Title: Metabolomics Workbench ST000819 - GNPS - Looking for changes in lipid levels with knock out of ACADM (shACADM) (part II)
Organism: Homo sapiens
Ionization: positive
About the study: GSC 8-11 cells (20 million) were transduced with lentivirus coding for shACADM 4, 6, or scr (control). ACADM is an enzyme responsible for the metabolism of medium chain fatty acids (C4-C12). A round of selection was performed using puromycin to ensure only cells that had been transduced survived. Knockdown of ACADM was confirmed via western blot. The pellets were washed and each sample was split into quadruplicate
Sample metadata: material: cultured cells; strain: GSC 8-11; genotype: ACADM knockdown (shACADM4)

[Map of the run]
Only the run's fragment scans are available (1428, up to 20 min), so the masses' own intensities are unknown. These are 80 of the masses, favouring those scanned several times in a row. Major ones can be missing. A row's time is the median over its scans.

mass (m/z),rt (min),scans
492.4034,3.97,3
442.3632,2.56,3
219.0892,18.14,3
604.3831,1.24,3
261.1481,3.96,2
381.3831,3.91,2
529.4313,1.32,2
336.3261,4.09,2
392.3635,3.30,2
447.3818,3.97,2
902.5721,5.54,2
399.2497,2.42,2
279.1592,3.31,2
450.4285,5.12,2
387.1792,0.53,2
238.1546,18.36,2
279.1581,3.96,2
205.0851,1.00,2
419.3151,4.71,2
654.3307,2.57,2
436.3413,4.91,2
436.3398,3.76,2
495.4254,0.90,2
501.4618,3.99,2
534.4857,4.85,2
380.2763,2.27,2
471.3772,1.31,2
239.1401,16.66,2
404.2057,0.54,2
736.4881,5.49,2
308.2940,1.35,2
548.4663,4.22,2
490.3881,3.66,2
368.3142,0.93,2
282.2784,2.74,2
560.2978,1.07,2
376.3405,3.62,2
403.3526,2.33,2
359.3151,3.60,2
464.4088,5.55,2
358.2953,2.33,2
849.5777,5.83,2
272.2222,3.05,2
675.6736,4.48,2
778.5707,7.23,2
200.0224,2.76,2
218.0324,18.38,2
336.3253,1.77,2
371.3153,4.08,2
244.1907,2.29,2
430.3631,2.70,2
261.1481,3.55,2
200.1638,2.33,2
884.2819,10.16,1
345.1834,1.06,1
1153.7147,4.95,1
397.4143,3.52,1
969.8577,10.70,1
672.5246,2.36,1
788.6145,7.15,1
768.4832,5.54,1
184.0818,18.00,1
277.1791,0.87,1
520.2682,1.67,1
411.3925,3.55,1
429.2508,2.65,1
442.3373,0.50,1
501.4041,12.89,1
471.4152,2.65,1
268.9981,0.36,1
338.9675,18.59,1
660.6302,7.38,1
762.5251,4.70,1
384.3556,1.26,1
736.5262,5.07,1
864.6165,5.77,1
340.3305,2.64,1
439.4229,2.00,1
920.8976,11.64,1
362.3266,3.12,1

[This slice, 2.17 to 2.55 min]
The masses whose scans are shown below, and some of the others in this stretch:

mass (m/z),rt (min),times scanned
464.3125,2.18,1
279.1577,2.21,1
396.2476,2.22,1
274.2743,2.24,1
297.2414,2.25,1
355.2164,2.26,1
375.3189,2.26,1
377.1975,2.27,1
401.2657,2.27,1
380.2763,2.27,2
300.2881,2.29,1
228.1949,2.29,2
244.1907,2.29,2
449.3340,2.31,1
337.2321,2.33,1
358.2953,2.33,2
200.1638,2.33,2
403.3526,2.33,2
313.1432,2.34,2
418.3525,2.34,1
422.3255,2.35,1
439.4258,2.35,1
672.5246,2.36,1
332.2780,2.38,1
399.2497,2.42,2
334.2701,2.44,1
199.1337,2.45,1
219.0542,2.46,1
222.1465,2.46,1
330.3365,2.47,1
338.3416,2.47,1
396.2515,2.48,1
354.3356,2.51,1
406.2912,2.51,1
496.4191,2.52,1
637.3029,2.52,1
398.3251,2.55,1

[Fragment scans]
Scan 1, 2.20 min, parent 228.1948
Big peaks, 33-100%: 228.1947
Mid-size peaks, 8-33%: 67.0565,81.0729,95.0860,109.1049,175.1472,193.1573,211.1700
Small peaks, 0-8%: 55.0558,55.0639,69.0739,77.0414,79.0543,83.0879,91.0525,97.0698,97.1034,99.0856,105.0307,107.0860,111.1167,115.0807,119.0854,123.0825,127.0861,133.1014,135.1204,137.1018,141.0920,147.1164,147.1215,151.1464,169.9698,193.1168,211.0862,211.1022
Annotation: Ion formula C13H26NO2+; adduct and structure open.
Peak formulas, by exact mass:
- 79.0543: C6H7+
- 95.0860: C7H11+ (C6H15NO2 lost)
- 107.0860: C8H11+
- 111.1167: C8H15+ (C5H11NO2 lost)
- 119.0854: C9H11+
- 133.1014: C10H13+
- 147.1164: C11H15+
- 175.1472: C13H19+ (2 H2O + NH3 lost)
- 193.1573: C13H21O+ (H2O + NH3 lost)
- 211.1700: C13H23O2+ (NH3 lost)
- 228.1947: C13H26NO2+ (precursor)

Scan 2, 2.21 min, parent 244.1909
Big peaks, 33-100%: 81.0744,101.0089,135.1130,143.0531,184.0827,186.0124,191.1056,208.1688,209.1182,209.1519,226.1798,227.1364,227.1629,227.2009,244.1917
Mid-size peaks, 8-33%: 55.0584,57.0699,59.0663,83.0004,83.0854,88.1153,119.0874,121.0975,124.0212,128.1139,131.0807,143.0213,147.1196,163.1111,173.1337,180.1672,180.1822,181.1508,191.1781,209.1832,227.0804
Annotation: Tentative composition C13H26NO3+. Much of the strong signal is not assigned to this ion.

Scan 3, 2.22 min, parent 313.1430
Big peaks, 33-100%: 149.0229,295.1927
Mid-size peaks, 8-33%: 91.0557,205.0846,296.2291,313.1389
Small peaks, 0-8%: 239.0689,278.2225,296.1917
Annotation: Ion formula C19H21O4+; adduct and structure open. This scan alone may not settle the call.

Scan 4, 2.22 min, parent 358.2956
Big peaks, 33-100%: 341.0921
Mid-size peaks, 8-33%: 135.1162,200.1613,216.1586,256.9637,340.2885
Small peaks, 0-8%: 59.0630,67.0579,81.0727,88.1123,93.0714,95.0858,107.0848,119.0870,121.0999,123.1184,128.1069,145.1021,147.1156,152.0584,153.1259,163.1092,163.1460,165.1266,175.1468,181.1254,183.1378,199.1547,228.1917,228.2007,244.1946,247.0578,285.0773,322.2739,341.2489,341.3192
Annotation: Fragments with one fitting formula: 135.1162 C10H15+, 95.0858 C7H11+.

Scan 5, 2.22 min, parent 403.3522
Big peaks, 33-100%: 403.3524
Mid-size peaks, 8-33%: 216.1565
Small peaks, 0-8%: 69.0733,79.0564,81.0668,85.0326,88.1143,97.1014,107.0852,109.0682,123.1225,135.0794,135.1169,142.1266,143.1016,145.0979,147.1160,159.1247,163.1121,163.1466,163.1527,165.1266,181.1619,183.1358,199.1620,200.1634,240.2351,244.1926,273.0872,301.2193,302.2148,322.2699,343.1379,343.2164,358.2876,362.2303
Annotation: Fragments with one fitting formula: 163.1121 C11H15O+, 147.1160 C11H15+, 135.1169 C10H15+, 107.0852 C8H11+, 97.1014 C7H13+.

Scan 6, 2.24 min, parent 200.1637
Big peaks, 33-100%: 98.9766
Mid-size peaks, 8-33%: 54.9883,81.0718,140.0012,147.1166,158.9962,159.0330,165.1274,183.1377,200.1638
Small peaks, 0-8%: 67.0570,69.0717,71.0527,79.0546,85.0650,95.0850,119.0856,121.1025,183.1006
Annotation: Tentative composition C11H22NO2+. The call may need more than this one scan. Much of the strong signal is not assigned to this ion.

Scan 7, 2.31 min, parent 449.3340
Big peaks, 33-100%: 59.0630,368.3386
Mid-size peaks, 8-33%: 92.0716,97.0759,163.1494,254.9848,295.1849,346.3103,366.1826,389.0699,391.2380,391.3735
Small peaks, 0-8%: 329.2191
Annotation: Fragments with one fitting formula: 97.0759 C5H9N2+, 92.0716 C3H10NO2+.

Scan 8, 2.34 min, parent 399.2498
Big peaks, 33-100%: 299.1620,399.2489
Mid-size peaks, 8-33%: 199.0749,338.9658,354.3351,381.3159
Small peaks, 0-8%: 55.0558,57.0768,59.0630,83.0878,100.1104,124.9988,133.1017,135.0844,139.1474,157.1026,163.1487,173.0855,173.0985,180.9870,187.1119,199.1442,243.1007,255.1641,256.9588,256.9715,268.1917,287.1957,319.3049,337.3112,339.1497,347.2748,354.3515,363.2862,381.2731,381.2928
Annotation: Tentatively Tri(butoxyethyl)phosphate, CCCCOCCOP(=O)(OCCOCCCC)OCCOCCCC or a related isomer (C18H39O7P, [M+H]+).

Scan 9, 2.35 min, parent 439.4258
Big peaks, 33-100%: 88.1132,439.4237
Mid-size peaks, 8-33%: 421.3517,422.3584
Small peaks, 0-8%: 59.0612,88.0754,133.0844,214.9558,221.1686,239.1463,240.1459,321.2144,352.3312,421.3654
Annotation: Fragments with one fitting formula: 88.0754 C4H10NO+, 59.0612 C2H7N2+.

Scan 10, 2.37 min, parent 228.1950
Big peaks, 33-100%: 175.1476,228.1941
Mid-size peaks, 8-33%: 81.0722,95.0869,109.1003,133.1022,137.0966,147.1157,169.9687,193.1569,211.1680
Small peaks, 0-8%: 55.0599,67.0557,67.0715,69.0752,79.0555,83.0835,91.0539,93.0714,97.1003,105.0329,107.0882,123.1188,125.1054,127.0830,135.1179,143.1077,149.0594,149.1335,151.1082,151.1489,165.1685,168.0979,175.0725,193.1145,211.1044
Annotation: Ion formula C13H26NO2+; adduct and structure open.

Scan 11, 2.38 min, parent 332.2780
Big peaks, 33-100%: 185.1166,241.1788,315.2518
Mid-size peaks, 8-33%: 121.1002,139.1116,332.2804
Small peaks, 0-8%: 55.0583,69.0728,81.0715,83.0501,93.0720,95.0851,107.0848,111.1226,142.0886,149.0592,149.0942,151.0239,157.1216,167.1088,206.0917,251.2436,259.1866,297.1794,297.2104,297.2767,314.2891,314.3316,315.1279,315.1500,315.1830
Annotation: Ion formula C18H38NO4+; adduct and structure open. Another ion of the same compound would help confirm this.
Peak formulas, by exact mass:
- 121.1002: C9H13+
- 139.1116: C9H15O+
- 157.1216: C9H17O2+ (C9H21NO2 lost)
- 315.2518: C18H35O4+ (NH3 lost)
- 332.2804: C18H38NO4+ (precursor)

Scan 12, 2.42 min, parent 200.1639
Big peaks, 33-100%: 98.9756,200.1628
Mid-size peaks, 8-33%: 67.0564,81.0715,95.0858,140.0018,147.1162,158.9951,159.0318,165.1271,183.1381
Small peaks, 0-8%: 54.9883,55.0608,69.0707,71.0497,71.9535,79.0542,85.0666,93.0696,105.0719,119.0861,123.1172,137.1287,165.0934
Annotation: Tentative composition C11H22NO2+. The call may need more than this one scan. Much of the strong signal is not assigned to this ion.

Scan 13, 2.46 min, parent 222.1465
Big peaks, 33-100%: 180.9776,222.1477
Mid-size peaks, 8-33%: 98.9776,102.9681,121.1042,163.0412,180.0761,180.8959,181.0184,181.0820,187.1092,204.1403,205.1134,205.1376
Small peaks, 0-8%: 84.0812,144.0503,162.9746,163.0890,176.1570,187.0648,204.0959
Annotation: Tentative composition C13H20NO2+. The call may need more than this one scan.

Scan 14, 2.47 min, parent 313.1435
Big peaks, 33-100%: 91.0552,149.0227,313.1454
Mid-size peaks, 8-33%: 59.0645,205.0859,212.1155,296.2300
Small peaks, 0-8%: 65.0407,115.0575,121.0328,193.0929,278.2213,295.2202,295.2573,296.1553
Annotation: Likely Benzyl butyl phthalate, CCCCOC(=O)c1ccccc1C(=O)OCc1ccccc1 or a close isomer (C19H20O4, [M+H]+). This scan alone may not settle the call.
Peak formulas, by exact mass:
- 91.0552: C7H7+
- 149.0227: C8H5O3+ (C11H16O lost)
- 205.0859: C12H13O3+ (C7H8O lost)
- 313.1454: C19H21O4+ (precursor)

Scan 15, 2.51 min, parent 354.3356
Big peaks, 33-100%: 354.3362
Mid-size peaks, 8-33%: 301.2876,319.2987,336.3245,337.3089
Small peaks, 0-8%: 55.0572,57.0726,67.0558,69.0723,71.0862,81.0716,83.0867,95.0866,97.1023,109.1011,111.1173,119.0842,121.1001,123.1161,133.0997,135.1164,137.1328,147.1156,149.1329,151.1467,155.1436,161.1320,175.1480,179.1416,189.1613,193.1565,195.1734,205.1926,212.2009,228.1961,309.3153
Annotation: Ion formula C22H44NO2+; adduct and structure open.
Peak formulas, by exact mass:
- 71.0862: C5H11+
- 109.1011: C8H13+
- 111.1173: C8H15+
- 121.1001: C9H13+
- 123.1161: C9H15+
- 135.1164: C10H15+
- 137.1328: C10H17+
- 147.1156: C11H15+
- 149.1329: C11H17+
- 155.1436: C10H19O+ (C12H25NO lost)
- 161.1320: C12H17+
- 175.1480: C13H19+
- 179.1416: C12H19O+
- 195.1734: C13H23O+ (C9H21NO lost)
- 212.2009: C13H26NO+ (C9H18O lost)
- 228.1961: C13H26NO2+ (C9H18 lost)
- 301.2876: C22H37+ (2 H2O + NH3 lost)
- 309.3153: C21H41O+ (CH3NO lost)
- 319.2987: C22H39O+ (H2O + NH3 lost)
- 336.3245: C22H42NO+ (H2O lost)
- 337.3089: C22H41O2+ (NH3 lost)
- 354.3362: C22H44NO2+ (precursor)

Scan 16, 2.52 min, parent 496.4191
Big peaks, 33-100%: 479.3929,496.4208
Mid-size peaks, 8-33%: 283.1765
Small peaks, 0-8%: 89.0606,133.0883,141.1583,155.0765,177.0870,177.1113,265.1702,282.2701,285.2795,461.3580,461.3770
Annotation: Ion C26H58NO7+, likely [M+NH4]+ of C26H54O7; structure open. Class: Organooxygen compounds.
Peak formulas, by exact mass:
- 283.1765: C12H27O7+
- 479.3929: C26H55O7+ (NH3 lost)
- 496.4208: C26H58NO7+ (precursor)

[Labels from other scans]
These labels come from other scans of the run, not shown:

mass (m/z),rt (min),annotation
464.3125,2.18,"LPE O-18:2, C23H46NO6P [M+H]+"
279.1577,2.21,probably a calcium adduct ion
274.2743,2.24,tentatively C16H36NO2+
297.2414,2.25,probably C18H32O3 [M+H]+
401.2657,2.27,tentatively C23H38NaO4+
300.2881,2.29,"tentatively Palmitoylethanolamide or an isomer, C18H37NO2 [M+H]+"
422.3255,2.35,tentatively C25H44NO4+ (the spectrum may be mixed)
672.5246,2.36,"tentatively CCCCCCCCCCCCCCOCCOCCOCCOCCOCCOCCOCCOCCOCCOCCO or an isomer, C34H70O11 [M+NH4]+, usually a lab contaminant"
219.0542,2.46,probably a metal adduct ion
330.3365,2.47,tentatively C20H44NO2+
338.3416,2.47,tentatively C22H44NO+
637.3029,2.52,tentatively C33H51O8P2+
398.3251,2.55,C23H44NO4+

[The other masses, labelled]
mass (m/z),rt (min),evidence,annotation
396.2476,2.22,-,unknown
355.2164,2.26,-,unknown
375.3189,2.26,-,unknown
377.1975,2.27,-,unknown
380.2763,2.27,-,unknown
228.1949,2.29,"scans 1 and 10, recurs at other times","C13H26NO2+ (perhaps background, or a peak's tail)"
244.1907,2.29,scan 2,tentatively C13H26NO3+ (the spectrum may be mixed)
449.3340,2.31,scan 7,unknown
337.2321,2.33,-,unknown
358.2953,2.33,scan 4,unknown
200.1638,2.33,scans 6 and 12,tentatively C11H22NO2+ (the spectrum may be mixed)
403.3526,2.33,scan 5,unknown
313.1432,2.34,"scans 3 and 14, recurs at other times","likely Benzyl butyl phthalate or an isomer, C19H20O4 [M+H]+, usually a lab contaminant (perhaps background, or a peak's tail)"
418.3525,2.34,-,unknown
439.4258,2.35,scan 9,unknown
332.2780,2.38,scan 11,probably C18H38NO4+
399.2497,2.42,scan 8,"tentatively Tri(butoxyethyl)phosphate or an isomer, C18H39O7P [M+H]+, usually a lab contaminant"
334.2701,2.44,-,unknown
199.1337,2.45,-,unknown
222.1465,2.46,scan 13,tentatively C13H20NO2+
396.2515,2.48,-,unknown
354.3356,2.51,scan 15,C22H44NO2+
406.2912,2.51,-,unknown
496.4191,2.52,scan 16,probably C26H54O7 [M+NH4]+